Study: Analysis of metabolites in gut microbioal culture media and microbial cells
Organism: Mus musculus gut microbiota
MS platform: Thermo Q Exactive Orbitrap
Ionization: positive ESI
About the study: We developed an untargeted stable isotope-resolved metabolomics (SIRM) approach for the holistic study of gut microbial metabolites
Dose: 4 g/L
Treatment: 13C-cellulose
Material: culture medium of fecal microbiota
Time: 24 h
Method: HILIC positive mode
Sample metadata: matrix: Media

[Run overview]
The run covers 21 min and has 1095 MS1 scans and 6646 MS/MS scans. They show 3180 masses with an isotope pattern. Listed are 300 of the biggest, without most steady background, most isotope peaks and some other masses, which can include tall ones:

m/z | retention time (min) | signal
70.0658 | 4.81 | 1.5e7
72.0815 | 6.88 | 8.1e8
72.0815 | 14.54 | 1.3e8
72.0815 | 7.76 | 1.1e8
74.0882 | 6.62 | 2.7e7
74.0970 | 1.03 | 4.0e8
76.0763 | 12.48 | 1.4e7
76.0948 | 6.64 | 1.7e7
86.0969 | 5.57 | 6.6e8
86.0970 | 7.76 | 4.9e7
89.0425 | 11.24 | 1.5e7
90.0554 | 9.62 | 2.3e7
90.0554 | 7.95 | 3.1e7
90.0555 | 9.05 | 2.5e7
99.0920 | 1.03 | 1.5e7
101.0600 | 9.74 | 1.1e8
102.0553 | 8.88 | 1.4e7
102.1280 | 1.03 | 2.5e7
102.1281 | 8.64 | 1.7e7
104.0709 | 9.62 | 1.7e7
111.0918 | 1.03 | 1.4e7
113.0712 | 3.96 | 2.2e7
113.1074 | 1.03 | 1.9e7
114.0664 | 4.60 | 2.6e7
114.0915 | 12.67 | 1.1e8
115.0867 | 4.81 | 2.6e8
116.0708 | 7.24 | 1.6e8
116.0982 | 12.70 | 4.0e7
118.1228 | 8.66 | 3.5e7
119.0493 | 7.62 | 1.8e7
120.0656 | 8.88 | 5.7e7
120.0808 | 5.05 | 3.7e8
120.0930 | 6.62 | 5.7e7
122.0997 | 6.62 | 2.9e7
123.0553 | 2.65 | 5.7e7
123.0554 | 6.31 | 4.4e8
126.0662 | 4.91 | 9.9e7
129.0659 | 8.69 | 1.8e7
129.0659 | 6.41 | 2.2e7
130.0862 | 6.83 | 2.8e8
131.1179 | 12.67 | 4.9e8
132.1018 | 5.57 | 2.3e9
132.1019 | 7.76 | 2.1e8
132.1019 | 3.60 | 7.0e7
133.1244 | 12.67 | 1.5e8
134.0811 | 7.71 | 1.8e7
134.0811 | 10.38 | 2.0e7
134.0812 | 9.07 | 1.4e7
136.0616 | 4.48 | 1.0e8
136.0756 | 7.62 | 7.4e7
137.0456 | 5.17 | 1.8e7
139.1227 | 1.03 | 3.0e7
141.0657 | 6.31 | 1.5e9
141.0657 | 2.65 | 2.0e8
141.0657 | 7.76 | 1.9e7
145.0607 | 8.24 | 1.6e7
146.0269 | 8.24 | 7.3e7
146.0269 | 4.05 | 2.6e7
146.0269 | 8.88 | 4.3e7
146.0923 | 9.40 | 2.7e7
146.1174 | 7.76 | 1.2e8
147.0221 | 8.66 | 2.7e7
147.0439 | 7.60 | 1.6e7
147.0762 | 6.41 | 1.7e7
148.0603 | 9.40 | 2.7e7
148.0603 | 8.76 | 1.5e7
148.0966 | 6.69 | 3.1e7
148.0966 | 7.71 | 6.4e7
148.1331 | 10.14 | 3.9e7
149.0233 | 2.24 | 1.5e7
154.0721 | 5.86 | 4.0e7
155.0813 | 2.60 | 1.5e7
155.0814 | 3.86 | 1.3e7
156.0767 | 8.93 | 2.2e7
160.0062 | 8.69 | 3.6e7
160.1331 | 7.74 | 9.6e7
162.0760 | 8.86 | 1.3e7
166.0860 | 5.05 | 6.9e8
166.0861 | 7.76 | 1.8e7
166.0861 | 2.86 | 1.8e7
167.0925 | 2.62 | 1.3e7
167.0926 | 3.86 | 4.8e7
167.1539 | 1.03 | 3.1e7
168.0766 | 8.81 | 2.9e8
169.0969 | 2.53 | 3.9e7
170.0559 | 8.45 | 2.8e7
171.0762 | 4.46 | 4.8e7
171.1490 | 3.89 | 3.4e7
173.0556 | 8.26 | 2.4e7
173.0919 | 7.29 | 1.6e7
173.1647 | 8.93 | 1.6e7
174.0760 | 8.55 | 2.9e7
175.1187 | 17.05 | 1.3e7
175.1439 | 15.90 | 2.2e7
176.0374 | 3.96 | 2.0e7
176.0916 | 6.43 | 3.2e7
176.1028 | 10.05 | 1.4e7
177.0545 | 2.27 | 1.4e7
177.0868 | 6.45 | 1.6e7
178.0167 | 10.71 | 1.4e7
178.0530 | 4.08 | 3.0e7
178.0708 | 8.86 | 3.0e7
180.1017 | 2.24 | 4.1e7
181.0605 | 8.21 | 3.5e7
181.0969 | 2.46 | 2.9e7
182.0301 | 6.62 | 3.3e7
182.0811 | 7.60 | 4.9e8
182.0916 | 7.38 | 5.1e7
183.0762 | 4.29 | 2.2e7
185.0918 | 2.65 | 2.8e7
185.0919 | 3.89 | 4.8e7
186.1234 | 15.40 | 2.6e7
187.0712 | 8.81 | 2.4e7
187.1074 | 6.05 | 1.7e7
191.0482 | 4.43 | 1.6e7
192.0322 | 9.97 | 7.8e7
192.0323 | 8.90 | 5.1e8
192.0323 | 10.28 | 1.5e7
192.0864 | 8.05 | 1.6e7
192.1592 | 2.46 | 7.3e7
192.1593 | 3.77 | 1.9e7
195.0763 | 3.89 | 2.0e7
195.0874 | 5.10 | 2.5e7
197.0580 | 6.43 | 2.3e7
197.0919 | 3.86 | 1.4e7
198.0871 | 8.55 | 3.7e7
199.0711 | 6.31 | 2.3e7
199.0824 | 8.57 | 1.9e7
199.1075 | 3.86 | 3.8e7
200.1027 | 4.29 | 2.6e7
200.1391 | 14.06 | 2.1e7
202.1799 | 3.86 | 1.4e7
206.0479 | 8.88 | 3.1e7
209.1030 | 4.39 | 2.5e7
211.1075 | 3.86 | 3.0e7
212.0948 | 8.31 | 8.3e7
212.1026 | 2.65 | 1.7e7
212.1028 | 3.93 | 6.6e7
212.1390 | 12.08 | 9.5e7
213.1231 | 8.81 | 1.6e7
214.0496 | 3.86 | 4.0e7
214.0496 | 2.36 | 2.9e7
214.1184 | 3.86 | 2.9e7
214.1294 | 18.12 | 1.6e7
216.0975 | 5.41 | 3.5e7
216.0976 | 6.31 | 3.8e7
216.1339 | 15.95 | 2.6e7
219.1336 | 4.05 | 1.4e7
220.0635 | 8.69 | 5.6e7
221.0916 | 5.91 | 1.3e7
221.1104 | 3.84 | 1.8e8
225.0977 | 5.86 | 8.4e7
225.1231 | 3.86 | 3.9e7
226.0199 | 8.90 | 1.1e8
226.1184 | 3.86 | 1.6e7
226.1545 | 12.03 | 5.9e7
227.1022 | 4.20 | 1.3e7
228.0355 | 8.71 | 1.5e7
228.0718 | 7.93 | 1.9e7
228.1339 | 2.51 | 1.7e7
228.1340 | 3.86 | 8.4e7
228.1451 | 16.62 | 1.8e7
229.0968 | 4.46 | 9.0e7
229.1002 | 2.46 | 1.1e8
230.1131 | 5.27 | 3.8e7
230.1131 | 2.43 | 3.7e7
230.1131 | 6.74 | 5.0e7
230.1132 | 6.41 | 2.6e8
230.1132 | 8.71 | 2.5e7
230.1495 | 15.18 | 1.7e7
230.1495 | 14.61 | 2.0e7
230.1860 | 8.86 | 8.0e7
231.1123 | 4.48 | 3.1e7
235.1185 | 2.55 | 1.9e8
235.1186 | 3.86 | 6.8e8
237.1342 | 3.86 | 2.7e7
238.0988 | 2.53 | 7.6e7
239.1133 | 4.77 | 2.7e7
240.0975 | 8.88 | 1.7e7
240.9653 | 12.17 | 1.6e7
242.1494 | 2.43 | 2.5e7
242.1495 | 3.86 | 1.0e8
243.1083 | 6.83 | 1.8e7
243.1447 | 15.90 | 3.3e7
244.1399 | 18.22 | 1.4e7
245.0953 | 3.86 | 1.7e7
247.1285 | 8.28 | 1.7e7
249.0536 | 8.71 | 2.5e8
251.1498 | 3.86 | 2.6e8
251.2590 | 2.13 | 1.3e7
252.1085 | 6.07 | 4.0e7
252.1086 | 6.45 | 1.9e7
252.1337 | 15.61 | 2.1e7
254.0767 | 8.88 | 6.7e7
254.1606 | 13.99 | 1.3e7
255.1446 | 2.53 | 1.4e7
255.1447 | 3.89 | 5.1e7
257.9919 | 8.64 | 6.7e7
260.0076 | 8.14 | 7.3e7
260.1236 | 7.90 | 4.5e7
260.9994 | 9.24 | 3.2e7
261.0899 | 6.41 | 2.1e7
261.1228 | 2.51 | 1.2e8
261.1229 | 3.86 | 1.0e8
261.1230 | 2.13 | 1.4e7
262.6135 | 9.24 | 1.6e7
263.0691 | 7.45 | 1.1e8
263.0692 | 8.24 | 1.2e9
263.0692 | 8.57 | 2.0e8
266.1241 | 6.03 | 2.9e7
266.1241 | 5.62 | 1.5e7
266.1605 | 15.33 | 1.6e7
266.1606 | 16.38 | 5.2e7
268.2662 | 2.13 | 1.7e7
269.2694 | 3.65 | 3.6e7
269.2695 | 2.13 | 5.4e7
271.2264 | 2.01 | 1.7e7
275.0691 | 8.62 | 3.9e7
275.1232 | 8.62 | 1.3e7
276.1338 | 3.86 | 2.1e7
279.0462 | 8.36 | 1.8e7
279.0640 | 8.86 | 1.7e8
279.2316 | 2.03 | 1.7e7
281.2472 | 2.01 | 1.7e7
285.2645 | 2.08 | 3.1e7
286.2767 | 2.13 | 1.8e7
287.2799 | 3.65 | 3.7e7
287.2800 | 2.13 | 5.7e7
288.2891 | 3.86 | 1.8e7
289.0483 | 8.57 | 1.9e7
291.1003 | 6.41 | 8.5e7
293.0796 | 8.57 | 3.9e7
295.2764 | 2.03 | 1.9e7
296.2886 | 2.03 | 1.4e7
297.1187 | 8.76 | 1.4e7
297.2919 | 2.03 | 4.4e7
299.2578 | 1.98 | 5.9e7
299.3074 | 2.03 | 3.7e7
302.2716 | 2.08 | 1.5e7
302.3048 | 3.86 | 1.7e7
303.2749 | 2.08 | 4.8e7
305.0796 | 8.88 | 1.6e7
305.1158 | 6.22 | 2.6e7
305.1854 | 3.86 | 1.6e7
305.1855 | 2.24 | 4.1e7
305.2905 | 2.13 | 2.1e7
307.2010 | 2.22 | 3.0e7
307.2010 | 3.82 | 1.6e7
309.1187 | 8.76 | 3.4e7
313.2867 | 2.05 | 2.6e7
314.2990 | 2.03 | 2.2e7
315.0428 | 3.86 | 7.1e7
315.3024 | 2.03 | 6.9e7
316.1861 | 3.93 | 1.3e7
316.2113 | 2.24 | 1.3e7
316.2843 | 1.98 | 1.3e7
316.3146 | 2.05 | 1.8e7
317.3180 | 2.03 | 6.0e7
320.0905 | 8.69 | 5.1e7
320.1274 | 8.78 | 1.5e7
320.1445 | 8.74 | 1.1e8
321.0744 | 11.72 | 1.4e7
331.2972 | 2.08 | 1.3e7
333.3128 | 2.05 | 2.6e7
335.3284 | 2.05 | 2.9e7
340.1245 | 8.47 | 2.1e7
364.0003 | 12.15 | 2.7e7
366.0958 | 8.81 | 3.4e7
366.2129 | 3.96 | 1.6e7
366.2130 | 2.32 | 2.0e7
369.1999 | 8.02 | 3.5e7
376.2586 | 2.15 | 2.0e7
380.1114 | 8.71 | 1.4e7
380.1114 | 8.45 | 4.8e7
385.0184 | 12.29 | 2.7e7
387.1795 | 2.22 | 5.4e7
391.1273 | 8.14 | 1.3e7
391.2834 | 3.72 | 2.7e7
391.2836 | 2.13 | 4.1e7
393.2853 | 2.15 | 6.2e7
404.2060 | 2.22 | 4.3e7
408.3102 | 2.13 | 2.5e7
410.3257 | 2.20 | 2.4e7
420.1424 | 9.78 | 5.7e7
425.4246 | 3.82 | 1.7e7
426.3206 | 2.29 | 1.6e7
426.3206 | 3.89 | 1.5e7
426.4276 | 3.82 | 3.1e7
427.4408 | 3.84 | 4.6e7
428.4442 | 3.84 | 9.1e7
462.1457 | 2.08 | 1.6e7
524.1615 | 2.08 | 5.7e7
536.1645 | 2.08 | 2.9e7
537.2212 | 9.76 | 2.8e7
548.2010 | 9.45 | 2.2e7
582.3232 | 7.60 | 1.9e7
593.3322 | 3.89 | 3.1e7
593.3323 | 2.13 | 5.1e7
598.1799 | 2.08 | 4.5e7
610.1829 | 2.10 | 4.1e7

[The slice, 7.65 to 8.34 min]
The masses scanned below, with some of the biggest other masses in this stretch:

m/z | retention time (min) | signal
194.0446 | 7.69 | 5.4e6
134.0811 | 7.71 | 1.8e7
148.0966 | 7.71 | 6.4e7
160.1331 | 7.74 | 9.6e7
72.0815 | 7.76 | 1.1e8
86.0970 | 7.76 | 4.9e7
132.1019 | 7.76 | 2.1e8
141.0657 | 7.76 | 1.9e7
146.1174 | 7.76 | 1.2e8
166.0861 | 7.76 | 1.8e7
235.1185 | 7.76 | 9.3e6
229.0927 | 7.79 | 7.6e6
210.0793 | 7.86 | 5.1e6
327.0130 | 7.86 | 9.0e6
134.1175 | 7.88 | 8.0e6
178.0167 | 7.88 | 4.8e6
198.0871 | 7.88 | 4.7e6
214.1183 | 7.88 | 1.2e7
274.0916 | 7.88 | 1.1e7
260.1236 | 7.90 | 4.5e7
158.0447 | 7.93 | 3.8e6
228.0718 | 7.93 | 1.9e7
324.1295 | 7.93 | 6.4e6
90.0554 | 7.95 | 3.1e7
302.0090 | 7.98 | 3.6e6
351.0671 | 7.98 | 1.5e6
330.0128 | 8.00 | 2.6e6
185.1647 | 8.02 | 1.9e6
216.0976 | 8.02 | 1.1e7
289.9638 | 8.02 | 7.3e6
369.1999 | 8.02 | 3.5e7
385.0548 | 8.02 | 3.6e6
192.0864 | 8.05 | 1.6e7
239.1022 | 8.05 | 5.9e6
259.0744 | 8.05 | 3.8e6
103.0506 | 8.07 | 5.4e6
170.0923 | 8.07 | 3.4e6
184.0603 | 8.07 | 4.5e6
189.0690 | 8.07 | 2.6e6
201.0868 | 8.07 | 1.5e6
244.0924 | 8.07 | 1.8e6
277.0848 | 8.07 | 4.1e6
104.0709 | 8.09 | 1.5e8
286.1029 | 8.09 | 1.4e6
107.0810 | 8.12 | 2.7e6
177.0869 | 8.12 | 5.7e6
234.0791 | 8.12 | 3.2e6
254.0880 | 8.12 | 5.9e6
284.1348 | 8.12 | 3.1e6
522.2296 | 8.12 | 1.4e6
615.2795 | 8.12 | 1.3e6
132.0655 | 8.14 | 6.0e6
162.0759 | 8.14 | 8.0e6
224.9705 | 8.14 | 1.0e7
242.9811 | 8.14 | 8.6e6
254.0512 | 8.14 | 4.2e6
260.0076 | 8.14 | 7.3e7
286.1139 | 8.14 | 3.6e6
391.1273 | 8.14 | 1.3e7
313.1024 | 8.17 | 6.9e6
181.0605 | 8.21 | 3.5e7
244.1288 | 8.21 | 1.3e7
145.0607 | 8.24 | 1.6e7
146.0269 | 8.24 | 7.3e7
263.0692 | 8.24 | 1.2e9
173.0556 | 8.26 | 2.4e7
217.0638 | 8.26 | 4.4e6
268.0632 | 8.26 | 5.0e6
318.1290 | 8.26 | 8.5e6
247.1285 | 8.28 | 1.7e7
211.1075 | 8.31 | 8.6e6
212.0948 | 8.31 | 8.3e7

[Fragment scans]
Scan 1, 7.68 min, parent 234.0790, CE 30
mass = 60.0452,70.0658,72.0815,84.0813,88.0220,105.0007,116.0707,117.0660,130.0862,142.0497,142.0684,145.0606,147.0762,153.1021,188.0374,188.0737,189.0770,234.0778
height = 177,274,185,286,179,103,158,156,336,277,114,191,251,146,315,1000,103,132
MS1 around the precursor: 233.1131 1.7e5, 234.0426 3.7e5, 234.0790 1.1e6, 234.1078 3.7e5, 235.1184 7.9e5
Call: Ion C9H16NO4S+, likely [M+H]+ of C9H15NO4S; structure open. Class: Carboxylic acids and derivatives.
Peaks: 234.0778 precursor; 188.0737 C8H14NO2S+ (loss of CH2O2); 188.0374 C7H10NO3S+ (loss of C2H6O); 142.0684 C7H12NS+ (loss of C2H4O4); 142.0497 C6H8NO3+ (loss of C3H8OS); 130.0862 C6H12NO2+; 116.0707 C5H10NO2+; 105.0007 C3H5O2S+; 88.0220 C3H6NS+; 84.0813 C5H10N+; 72.0815 C4H10N+; 70.0658 C4H8N+; 60.0452 C2H6NO+

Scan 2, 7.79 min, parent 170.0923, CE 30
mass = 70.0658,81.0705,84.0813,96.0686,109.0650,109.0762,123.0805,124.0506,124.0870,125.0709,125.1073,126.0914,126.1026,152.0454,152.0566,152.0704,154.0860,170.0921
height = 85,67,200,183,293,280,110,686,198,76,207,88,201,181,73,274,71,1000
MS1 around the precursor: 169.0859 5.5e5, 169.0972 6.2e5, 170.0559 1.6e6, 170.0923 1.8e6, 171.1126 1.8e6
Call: Ion C7H12N3O2+, likely [M+H]+ of C7H11N3O2; structure open.
Possible structures for C7H11N3O2 [M+H]+ (probability): 3-methylhistidine, Cn1cncc1CC(N)C(=O)O, p=21%; 1-Methyl-L-histidine, Cn1cnc(CC(N)C(=O)O)c1, p=3%; none of these, p=76%
Peaks: 170.0921 precursor; 126.1026 C6H12N3+ (loss of CO2); 125.0709 C6H9N2O+ (loss of CH3NO); 124.0870 C6H10N3+ (loss of CH2O2); 124.0506 C5H6N3O+ (loss of C2H6O); 109.0762 C6H9N2+ (loss of CH3NO2); 84.0813 C5H10N+ (loss of C2H2N2O2); 81.0705 C6H9+ (loss of CH3N3O2); 70.0658 C4H8N+

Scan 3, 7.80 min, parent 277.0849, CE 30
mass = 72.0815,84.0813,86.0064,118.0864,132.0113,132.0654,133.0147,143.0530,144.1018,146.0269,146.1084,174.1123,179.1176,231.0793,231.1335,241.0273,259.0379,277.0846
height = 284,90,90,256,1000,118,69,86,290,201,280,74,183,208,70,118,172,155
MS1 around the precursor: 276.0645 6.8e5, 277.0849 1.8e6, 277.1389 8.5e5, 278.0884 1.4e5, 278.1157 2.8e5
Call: Best ion formula, uncertain: C10H17N2O5S+. Another ion of the same compound would help confirm this.
Peaks: 277.0846 precursor; 231.0793 C9H15N2O3S+ (loss of CH2O2); 179.1176 C10H15N2O+ (loss of H2O4S); 174.1123 C8H16NO3+; 146.0269 C5H8NO2S+; 144.1018 C7H14NO2+; 143.0530 C7H11OS+; 132.0654 C5H10NO3+; 132.0113 C4H6NO2S+; 118.0864 C5H12NO2+; 86.0064 C3H4NS+; 84.0813 C5H10N+; 72.0815 C4H10N+

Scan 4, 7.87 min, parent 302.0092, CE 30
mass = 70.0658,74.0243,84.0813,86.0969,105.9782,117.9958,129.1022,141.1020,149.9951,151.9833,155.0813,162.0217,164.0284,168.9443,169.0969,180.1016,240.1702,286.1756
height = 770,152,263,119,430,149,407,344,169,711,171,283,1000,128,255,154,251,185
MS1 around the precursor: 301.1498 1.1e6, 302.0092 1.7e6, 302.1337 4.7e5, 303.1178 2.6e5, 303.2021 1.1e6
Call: By mass alone: 86.0969 C5H12N+, 84.0813 C5H10N+, 74.0243 C2H4NO2+, 70.0658 C4H8N+. Possible markers: 84.0813 (lysine or pipecolate immonium), 70.0658 (proline immonium).

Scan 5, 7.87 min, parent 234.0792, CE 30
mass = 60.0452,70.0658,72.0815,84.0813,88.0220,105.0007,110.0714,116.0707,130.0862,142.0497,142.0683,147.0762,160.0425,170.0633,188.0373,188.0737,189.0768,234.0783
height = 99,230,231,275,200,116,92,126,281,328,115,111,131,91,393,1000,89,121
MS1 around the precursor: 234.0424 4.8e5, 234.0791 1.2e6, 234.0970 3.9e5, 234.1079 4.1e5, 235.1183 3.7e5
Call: Ion C9H16NO4S+, likely [M+H]+ of C9H15NO4S; structure open. Class: Carboxylic acids and derivatives.
Peaks: 234.0783 precursor; 188.0737 C8H14NO2S+ (loss of CH2O2); 188.0373 C7H10NO3S+ (loss of C2H6O); 170.0633 C8H12NOS+ (loss of CH2O2 + H2O); 160.0425 C6H10NO2S+ (loss of C3H6O2); 142.0683 C7H12NS+ (loss of C2H4O4); 142.0497 C6H8NO3+ (loss of C3H8OS); 130.0862 C6H12NO2+; 116.0707 C5H10NO2+; 105.0007 C3H5O2S+; 88.0220 C3H6NS+; 84.0813 C5H10N+; 72.0815 C4H10N+; 70.0658 C4H8N+; 60.0452 C2H6NO+

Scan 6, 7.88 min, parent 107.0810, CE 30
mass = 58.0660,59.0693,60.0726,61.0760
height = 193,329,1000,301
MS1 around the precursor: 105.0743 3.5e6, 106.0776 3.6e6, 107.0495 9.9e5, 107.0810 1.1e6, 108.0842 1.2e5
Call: Best ion formula, uncertain: C3H11N2O2+. Another ion of the same compound would help confirm this. Much of the strong signal is not assigned to this ion.

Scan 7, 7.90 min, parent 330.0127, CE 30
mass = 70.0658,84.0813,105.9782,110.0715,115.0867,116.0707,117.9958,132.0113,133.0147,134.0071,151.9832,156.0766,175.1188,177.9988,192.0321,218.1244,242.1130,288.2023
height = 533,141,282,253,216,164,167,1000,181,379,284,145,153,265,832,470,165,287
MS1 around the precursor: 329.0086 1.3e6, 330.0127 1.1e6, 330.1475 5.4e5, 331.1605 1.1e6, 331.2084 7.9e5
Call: By mass alone: 116.0707 C5H10NO2+, 115.0867 C5H11N2O+, 84.0813 C5H10N+, 70.0658 C4H8N+. Possible markers: 70.0658 (proline immonium).

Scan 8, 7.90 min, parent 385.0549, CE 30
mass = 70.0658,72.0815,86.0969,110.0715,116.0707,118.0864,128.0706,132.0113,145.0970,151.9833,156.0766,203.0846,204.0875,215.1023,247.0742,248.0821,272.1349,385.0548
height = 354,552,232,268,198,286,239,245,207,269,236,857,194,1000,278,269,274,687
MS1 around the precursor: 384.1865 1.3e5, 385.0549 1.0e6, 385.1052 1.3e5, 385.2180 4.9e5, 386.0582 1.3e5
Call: By mass alone: 156.0766 C6H10N3O2+, 145.0970 C6H13N2O2+, 118.0864 C5H12NO2+, 116.0707 C5H10NO2+, 86.0969 C5H12N+, 72.0815 C4H10N+, 70.0658 C4H8N+. Possible markers: 86.0969 (leucine or isoleucine immonium), 70.0658 (proline immonium). Candidate ion formulas, none certain: C11H17N2O11S+, score 0.19.

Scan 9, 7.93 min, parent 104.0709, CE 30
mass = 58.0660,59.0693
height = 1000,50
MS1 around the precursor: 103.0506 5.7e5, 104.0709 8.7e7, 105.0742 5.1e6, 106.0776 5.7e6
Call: Best ion formula, uncertain: C4H10NO2+.
Possible structures for C4H9NO2 [M+H]+ (probability): Dimethylglycine, CN(C)CC(=O)O, p=21%; N-Ethylglycine, CCNCC(=O)O, p=5%; none of these, p=74%
Peaks: 58.0660 C3H8N+ (loss of CH2O2)

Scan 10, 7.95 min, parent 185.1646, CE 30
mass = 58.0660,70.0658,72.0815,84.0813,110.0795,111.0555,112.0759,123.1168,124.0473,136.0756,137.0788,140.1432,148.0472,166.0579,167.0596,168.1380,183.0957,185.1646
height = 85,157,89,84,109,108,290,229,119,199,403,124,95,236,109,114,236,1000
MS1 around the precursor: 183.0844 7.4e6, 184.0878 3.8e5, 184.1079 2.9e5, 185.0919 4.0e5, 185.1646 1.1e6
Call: Best ion formula, uncertain: C10H21N2O+.

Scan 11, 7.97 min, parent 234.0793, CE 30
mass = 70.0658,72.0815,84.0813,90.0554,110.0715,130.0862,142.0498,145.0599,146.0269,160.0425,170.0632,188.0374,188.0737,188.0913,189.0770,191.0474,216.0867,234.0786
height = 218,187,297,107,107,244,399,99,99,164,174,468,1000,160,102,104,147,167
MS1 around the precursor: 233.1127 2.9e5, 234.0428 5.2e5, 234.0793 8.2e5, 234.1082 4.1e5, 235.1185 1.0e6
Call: Ion C9H16NO4S+, likely [M+H]+ of C9H15NO4S; structure open. Class: Carboxylic acids and derivatives. The spectrum may be mixed.
Peaks: 234.0786 precursor; 188.0913 C8H14NO4+ (loss of CH2S); 188.0737 C8H14NO2S+ (loss of CH2O2); 188.0374 C7H10NO3S+ (loss of C2H6O); 170.0632 C8H12NOS+ (loss of CH2O2 + H2O); 160.0425 C6H10NO2S+ (loss of C3H6O2); 146.0269 C5H8NO2S+ (loss of C4H8O2); 142.0498 C6H8NO3+ (loss of C3H8OS); 130.0862 C6H12NO2+; 90.0554 C3H8NO2+; 84.0813 C5H10N+; 72.0815 C4H10N+; 70.0658 C4H8N+

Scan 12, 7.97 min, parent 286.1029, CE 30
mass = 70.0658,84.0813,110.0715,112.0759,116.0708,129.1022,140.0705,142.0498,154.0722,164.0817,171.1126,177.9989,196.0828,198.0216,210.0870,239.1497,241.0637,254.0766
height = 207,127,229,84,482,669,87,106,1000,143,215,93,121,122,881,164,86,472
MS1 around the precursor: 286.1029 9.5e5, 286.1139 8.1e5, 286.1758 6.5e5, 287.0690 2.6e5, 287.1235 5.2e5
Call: Precursor loses CH4O to 254.0766. Candidate ion formulas, none certain: C11H16N3O6+, score 0.96. If right, neutral C11H15N3O6, [M+H]+. Under C11H16N3O6+: peaks explained: 254.0766 C10H12N3O5+, 210.0870 C9H12N3O3+, 171.1126 C8H15N2O2+, 164.0817 C8H10N3O+, 154.0722 C4H12NO5+, 142.0498 C6H8NO3+, 140.0705 C7H10NO2+, 129.1022 C6H13N2O+, 116.0708 C5H10NO2+, 112.0759 C6H10NO+, 110.0715 C5H8N3+, 84.0813 C5H10N+, 70.0658 C4H8N+. The spectrum may be mixed.

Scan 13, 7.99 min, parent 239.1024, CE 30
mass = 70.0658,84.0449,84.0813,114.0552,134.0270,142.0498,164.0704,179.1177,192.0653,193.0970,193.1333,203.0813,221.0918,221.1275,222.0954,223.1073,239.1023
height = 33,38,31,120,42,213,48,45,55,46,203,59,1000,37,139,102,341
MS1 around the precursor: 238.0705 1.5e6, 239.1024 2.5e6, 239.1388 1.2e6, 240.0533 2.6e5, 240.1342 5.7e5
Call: Ion C11H15N2O4+, likely [M+H]+ of C11H14N2O4; structure open.
Peaks: 221.0918 C11H13N2O3+ (loss of H2O); 203.0813 C11H11N2O2+ (loss of 2 H2O); 193.0970 C10H13N2O2+ (loss of CH2O2); 192.0653 C10H10NO3+ (loss of CH5NO); 164.0704 C9H10NO2+ (loss of C2H5NO2); 142.0498 C6H8NO3+ (loss of C5H7NO); 114.0552 C5H8NO2+

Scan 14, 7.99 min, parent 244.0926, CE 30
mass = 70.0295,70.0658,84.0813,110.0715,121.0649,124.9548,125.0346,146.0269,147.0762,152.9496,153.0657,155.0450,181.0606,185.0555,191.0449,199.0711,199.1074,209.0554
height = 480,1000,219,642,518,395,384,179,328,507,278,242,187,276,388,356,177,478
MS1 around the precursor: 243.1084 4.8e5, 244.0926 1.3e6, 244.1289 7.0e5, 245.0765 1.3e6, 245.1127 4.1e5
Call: Ion C9H14N3O5+, likely [M+H]+ of C9H13N3O5; structure open.
Peaks: 209.0554 C9H9N2O4+ (loss of H2O + NH3); 199.0711 C8H11N2O4+ (loss of CH3NO); 191.0449 C9H7N2O3+ (loss of 2 H2O + NH3); 185.0555 C7H9N2O4+ (loss of C2H5NO); 181.0606 C8H9N2O3+ (loss of CH5NO2); 155.0450 C6H7N2O3+ (loss of C3H7NO2); 153.0657 C7H9N2O2+ (loss of C2H5NO3); 147.0762 C5H11N2O3+ (loss of C4H3NO2); 125.0346 C5H5N2O2+; 121.0649 C8H9O+; 110.0715 C5H8N3+; 84.0813 C5H10N+; 70.0658 C4H8N+; 70.0295 C3H4NO+

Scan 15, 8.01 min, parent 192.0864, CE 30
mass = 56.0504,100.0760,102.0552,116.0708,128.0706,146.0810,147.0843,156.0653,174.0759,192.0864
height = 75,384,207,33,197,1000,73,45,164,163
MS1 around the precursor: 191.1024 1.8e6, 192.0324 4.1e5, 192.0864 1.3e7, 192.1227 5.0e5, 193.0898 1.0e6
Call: Ion C7H14NO5+, likely [M+H]+ of C7H13NO5; structure open. Class: Carboxylic acids and derivatives.
Possible structures for C7H13NO5 [M+H]+ (probability): CC(NC(C(=O)O)C(C)O)C(=O)O, p=20%; none of these, p=80%
Peaks: 192.0864 precursor; 174.0759 C7H12NO4+ (loss of H2O); 156.0653 C7H10NO3+ (loss of 2 H2O); 146.0810 C6H12NO3+ (loss of CH2O2); 128.0706 C6H10NO2+ (loss of CH2O2 + H2O); 102.0552 C4H8NO2+ (loss of C3H6O3); 100.0760 C5H10NO+ (loss of C2H4O4); 56.0504 C3H6N+

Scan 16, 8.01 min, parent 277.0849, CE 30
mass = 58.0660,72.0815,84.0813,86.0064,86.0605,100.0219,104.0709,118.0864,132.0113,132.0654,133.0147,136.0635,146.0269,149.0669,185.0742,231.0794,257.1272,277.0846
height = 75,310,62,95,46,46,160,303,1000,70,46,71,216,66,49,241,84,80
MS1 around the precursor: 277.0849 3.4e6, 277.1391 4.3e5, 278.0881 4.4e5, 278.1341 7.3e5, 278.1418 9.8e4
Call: Ion C10H17N2O5S+, likely [M+H]+ of C10H16N2O5S; structure open. Class: Carboxylic acids and derivatives.
Peaks: 277.0846 precursor; 231.0794 C9H15N2O3S+ (loss of CH2O2); 185.0742 C8H13N2OS+ (loss of C2H4O4); 146.0269 C5H8NO2S+; 132.0654 C5H10NO3+; 132.0113 C4H6NO2S+; 118.0864 C5H12NO2+; 104.0709 C4H10NO2+; 100.0219 C4H6NS+; 86.0605 C4H8NO+; 86.0064 C3H4NS+; 84.0813 C5H10N+; 72.0815 C4H10N+; 58.0660 C3H8N+

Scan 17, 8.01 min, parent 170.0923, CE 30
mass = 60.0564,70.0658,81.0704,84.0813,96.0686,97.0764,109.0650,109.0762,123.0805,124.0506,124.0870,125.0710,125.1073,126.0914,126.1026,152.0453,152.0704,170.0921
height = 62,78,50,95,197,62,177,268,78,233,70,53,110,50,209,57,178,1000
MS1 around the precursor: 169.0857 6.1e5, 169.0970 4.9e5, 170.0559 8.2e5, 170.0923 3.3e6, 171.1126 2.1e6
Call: Ion formula C7H12N3O2+; adduct and structure open.
Peaks: 170.0921 precursor; 126.1026 C6H12N3+ (loss of CO2); 125.0710 C6H9N2O+ (loss of CH3NO); 124.0870 C6H10N3+ (loss of CH2O2); 124.0506 C5H6N3O+ (loss of C2H6O); 109.0762 C6H9N2+ (loss of CH3NO2); 97.0764 C5H9N2+ (loss of C2H3NO2); 84.0813 C5H10N+ (loss of C2H2N2O2); 81.0704 C6H9+ (loss of CH3N3O2); 70.0658 C4H8N+

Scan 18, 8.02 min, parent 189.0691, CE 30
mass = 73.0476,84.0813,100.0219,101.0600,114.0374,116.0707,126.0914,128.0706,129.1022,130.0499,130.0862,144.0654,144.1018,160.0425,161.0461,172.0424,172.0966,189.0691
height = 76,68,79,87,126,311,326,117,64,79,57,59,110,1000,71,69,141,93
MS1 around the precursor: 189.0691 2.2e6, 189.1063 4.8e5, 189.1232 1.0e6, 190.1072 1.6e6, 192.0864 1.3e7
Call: Formula only (level 4): C7H12N2O2S, [M+H]+.
Peaks: 189.0691 precursor; 172.0424 C7H10NO2S+ (loss of NH3); 160.0425 C6H10NO2S+ (loss of CH3N); 130.0862 C6H12NO2+ (loss of CHNS); 129.1022 C6H13N2O+ (loss of COS); 128.0706 C6H10NO2+ (loss of CH3NS); 126.0914 C7H12NO+ (loss of HNOS); 116.0707 C5H10NO2+ (loss of C2H3NS); 114.0374 C5H8NS+ (loss of C2H5NO2); 101.0600 C5H9O2+ (loss of C2H4N2S); 100.0219 C4H6NS+ (loss of C3H7NO2); 84.0813 C5H10N+

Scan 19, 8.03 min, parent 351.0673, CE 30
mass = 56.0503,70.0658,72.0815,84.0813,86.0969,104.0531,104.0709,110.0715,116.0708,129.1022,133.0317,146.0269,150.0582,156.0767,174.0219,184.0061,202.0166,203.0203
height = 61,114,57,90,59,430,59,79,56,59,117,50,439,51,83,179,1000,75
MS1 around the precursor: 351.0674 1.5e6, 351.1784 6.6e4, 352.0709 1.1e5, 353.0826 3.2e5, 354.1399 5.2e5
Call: By mass alone: 116.0708 C5H10NO2+, 104.0709 C4H10NO2+, 86.0969 C5H12N+, 84.0813 C5H10N+, 72.0815 C4H10N+, 70.0658 C4H8N+, 56.0503 C3H6N+. Candidate ion formulas, none certain: C12H19N2O6S2+, score 0.12.

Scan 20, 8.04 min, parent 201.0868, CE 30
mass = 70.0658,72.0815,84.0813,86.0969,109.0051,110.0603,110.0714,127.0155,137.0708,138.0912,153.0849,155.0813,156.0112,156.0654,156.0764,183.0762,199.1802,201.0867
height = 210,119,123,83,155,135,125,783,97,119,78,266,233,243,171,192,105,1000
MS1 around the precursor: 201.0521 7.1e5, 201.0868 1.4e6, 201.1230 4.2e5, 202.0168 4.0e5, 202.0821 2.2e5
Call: Best ion formula, uncertain: C8H13N2O4+.

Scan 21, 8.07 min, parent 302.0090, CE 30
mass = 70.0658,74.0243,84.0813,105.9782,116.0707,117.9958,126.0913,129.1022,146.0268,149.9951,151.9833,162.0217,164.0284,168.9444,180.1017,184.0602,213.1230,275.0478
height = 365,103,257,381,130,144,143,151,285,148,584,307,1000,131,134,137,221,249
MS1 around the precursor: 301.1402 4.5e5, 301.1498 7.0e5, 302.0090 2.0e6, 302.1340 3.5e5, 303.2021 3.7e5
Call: By mass alone: 84.0813 C5H10N+, 74.0243 C2H4NO2+, 70.0658 C4H8N+. Possible markers: 84.0813 (lysine or pipecolate immonium), 70.0658 (proline immonium).

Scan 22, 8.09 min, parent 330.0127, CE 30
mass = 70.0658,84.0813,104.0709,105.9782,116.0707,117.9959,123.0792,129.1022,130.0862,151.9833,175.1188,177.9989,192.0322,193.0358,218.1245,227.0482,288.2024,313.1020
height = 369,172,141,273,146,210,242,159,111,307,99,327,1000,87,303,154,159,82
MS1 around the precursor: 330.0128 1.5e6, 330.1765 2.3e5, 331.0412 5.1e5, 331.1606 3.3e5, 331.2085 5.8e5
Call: By mass alone: 116.0707 C5H10NO2+, 104.0709 C4H10NO2+, 84.0813 C5H10N+, 70.0658 C4H8N+. Possible markers: 84.0813 (lysine or pipecolate immonium), 70.0658 (proline immonium).

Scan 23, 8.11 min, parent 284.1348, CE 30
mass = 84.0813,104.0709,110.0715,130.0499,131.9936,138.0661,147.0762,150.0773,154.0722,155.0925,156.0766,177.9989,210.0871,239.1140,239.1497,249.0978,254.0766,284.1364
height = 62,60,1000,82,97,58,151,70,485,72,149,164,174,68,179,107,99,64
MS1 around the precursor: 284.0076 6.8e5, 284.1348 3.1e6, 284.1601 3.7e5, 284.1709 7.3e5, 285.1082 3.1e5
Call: Ion C11H18N5O4+, likely [M+H]+ of C11H17N5O4; structure open. Class: Carboxylic acids and derivatives.
Possible structures for C11H17N5O4 [M+H]+ (probability): Histidylglutamine, NC(=O)CCC(NC(=O)C(N)Cc1c[nH]cn1)C(=O)O, p=10%; none of these, p=90%
Peaks: 284.1364 precursor; 249.0978 C11H13N4O3+ (loss of H2O + NH3); 239.1140 C10H15N4O3+ (loss of CH3NO); 210.0871 C9H12N3O3+ (loss of C2H6N2O); 155.0925 C6H11N4O+; 154.0722 C5H8N5O+; 147.0762 C5H11N2O3+; 138.0661 C6H8N3O+; 130.0499 C5H8NO3+; 110.0715 C5H8N3+; 104.0709 C4H10NO2+; 84.0813 C5H10N+

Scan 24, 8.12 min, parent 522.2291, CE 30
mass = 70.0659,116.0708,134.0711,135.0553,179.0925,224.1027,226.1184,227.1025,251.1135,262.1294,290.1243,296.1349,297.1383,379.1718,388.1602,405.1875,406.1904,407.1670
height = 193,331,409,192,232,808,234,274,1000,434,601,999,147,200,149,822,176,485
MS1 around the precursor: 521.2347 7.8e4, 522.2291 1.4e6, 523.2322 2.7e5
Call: By mass alone: 134.0711 C7H8N3+, 116.0708 C5H10NO2+, 70.0659 C4H8N+. Possible markers: 70.0659 (proline immonium). Candidate ion formulas, none certain: C21H36N3O12+, score 0.28.

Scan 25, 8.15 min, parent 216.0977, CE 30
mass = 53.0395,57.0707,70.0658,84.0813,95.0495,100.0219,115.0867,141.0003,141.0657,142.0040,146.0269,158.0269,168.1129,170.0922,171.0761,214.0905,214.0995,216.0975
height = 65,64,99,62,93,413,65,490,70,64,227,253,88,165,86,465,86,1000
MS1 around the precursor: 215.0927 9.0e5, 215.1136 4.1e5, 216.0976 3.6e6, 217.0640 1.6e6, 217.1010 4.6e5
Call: Ion formula C8H14N3O4+; adduct and structure open. Another ion of the same compound would help confirm this. Much of the strong signal is not assigned to this ion.

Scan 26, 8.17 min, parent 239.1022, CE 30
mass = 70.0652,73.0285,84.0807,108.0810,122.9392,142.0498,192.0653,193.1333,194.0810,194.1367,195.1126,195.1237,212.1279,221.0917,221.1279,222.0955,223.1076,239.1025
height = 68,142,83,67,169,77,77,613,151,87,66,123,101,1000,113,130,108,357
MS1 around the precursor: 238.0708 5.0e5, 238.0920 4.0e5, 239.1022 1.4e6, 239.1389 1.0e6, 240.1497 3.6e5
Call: Ion C11H15N2O4+, likely [M+H]+ of C11H14N2O4; structure open.

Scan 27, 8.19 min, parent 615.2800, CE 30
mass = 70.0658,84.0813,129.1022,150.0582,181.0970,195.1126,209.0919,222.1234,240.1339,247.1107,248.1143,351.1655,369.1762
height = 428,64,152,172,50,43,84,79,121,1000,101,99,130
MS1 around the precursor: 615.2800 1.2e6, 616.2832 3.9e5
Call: Ion C26H43N6O9S+, likely [M+H]+ of C26H42N6O9S; structure open.
Possible structures for C26H42N6O9S [M+H]+ (probability): CSCCC(NC(=O)C1CCCN1C(=O)C(CCC(=O)O)NC(=O)C(CCCCN)NC(=O)C1CCC(=O)N1)C(=O)O (in silico), p=21%; none of these, p=79%
Peaks: 247.1107 C10H19N2O3S+; 240.1339 C11H18N3O3+; 222.1234 C11H16N3O2+; 209.0919 C10H13N2O3+; 195.1126 C10H15N2O2+; 181.0970 C9H13N2O2+; 150.0582 C5H12NO2S+; 129.1022 C6H13N2O+; 84.0813 C5H10N+; 70.0658 C4H8N+

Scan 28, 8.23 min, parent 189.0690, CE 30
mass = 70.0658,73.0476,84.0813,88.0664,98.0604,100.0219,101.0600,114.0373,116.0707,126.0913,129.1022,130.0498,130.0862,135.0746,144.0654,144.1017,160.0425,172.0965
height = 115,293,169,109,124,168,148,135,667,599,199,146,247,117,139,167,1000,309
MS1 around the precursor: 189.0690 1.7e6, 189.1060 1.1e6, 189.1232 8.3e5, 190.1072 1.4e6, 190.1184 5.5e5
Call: Candidate ion formulas, none certain: C7H13N2O2S+, score 0.76. Under C7H13N2O2S+: assigned ions: 160.0425 C6H10NO2S+, 130.0862 C6H12NO2+, 129.1022 C6H13N2O+, 126.0913 C7H12NO+, 116.0707 C5H10NO2+, 114.0373 C5H8NS+, 101.0600 C5H9O2+, 100.0219 C4H6NS+, 98.0604 C5H8NO+, 84.0813 C5H10N+, 70.0658 C4H8N+. The spectrum may be mixed.

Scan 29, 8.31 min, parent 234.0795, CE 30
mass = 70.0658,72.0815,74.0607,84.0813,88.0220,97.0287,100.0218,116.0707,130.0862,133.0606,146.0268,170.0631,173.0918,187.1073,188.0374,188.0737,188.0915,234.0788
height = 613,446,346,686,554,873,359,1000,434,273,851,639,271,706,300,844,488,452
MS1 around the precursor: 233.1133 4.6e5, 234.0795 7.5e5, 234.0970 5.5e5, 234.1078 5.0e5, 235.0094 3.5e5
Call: Best ion formula, uncertain: C9H16NO4S+. Class: Carboxylic acids and derivatives. The spectrum may be mixed.
Possible structures for C9H15NO4S [M+H]+ (probability): CCOC(=O)C(CSC(C)=O)NC(C)=O, p=13%; none of these, p=87%
Peaks: 234.0788 precursor; 188.0915 C8H14NO4+ (loss of CH2S); 188.0737 C8H14NO2S+ (loss of CH2O2); 188.0374 C7H10NO3S+ (loss of C2H6O); 170.0631 C8H12NOS+ (loss of CH2O2 + H2O); 146.0268 C5H8NO2S+ (loss of C4H8O2); 130.0862 C6H12NO2+; 116.0707 C5H10NO2+; 100.0218 C4H6NS+; 97.0287 C5H5O2+; 88.0220 C3H6NS+; 84.0813 C5H10N+; 74.0607 C3H8NO+; 72.0815 C4H10N+; 70.0658 C4H8N+

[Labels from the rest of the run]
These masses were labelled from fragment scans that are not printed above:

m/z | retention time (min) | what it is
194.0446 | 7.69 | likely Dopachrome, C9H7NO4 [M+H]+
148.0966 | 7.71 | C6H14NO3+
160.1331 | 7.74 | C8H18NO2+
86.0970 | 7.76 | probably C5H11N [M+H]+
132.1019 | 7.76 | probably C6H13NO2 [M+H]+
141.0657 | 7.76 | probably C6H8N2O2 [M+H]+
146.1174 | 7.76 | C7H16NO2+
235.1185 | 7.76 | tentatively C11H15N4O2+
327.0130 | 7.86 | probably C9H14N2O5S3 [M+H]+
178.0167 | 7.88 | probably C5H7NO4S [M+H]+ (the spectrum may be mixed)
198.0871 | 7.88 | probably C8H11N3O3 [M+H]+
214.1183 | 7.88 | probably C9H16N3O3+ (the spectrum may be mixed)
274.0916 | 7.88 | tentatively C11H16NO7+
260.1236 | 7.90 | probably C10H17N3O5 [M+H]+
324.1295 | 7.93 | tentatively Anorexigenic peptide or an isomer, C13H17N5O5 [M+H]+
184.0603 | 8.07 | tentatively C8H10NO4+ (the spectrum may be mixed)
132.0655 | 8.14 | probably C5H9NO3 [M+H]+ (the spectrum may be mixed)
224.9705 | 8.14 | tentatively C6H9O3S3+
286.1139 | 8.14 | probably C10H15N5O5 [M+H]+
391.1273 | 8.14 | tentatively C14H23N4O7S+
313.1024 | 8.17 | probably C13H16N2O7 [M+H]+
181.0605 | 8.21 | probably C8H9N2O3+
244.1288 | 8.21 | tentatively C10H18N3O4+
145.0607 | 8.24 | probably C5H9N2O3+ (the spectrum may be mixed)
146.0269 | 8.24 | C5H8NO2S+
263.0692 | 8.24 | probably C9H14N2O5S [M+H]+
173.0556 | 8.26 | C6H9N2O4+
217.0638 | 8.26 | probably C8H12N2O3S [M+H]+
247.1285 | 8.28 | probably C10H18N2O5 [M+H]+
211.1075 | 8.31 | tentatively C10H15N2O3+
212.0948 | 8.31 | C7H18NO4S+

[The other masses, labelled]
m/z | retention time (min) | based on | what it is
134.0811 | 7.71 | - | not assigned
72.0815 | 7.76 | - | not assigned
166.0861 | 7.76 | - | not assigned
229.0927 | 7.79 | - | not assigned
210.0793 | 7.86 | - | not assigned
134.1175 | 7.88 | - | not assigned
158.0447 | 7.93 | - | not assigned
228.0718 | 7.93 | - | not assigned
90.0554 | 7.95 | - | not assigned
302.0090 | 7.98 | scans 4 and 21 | not assigned
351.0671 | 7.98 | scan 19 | not assigned
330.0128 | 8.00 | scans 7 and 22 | not assigned
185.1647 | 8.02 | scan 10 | tentatively C10H21N2O+
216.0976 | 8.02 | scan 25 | probably C8H14N3O4+ (the spectrum may be mixed)
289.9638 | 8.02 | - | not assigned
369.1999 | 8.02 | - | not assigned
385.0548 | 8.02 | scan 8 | not assigned
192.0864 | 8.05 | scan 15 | probably C7H13NO5 [M+H]+
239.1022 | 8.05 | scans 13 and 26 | probably C11H14N2O4 [M+H]+
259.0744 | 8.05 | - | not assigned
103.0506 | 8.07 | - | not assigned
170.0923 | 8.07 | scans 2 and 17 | probably C7H11N3O2 [M+H]+
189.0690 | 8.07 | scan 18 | probably C7H12N2O2S [M+H]+
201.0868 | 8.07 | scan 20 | tentatively C8H13N2O4+
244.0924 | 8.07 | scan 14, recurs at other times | probably C9H13N3O5 [M+H]+ (perhaps background, or a peak's tail)
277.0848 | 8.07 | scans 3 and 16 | probably C10H16N2O5S [M+H]+
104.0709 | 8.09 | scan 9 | tentatively C4H10NO2+
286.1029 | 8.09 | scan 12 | not assigned
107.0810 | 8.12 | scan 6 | tentatively C3H11N2O2+ (the spectrum may be mixed)
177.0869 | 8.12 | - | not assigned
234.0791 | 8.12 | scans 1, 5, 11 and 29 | probably C9H15NO4S [M+H]+
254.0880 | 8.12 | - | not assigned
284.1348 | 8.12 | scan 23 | probably C11H17N5O4 [M+H]+
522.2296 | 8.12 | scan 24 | not assigned
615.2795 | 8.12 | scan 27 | probably C26H42N6O9S [M+H]+
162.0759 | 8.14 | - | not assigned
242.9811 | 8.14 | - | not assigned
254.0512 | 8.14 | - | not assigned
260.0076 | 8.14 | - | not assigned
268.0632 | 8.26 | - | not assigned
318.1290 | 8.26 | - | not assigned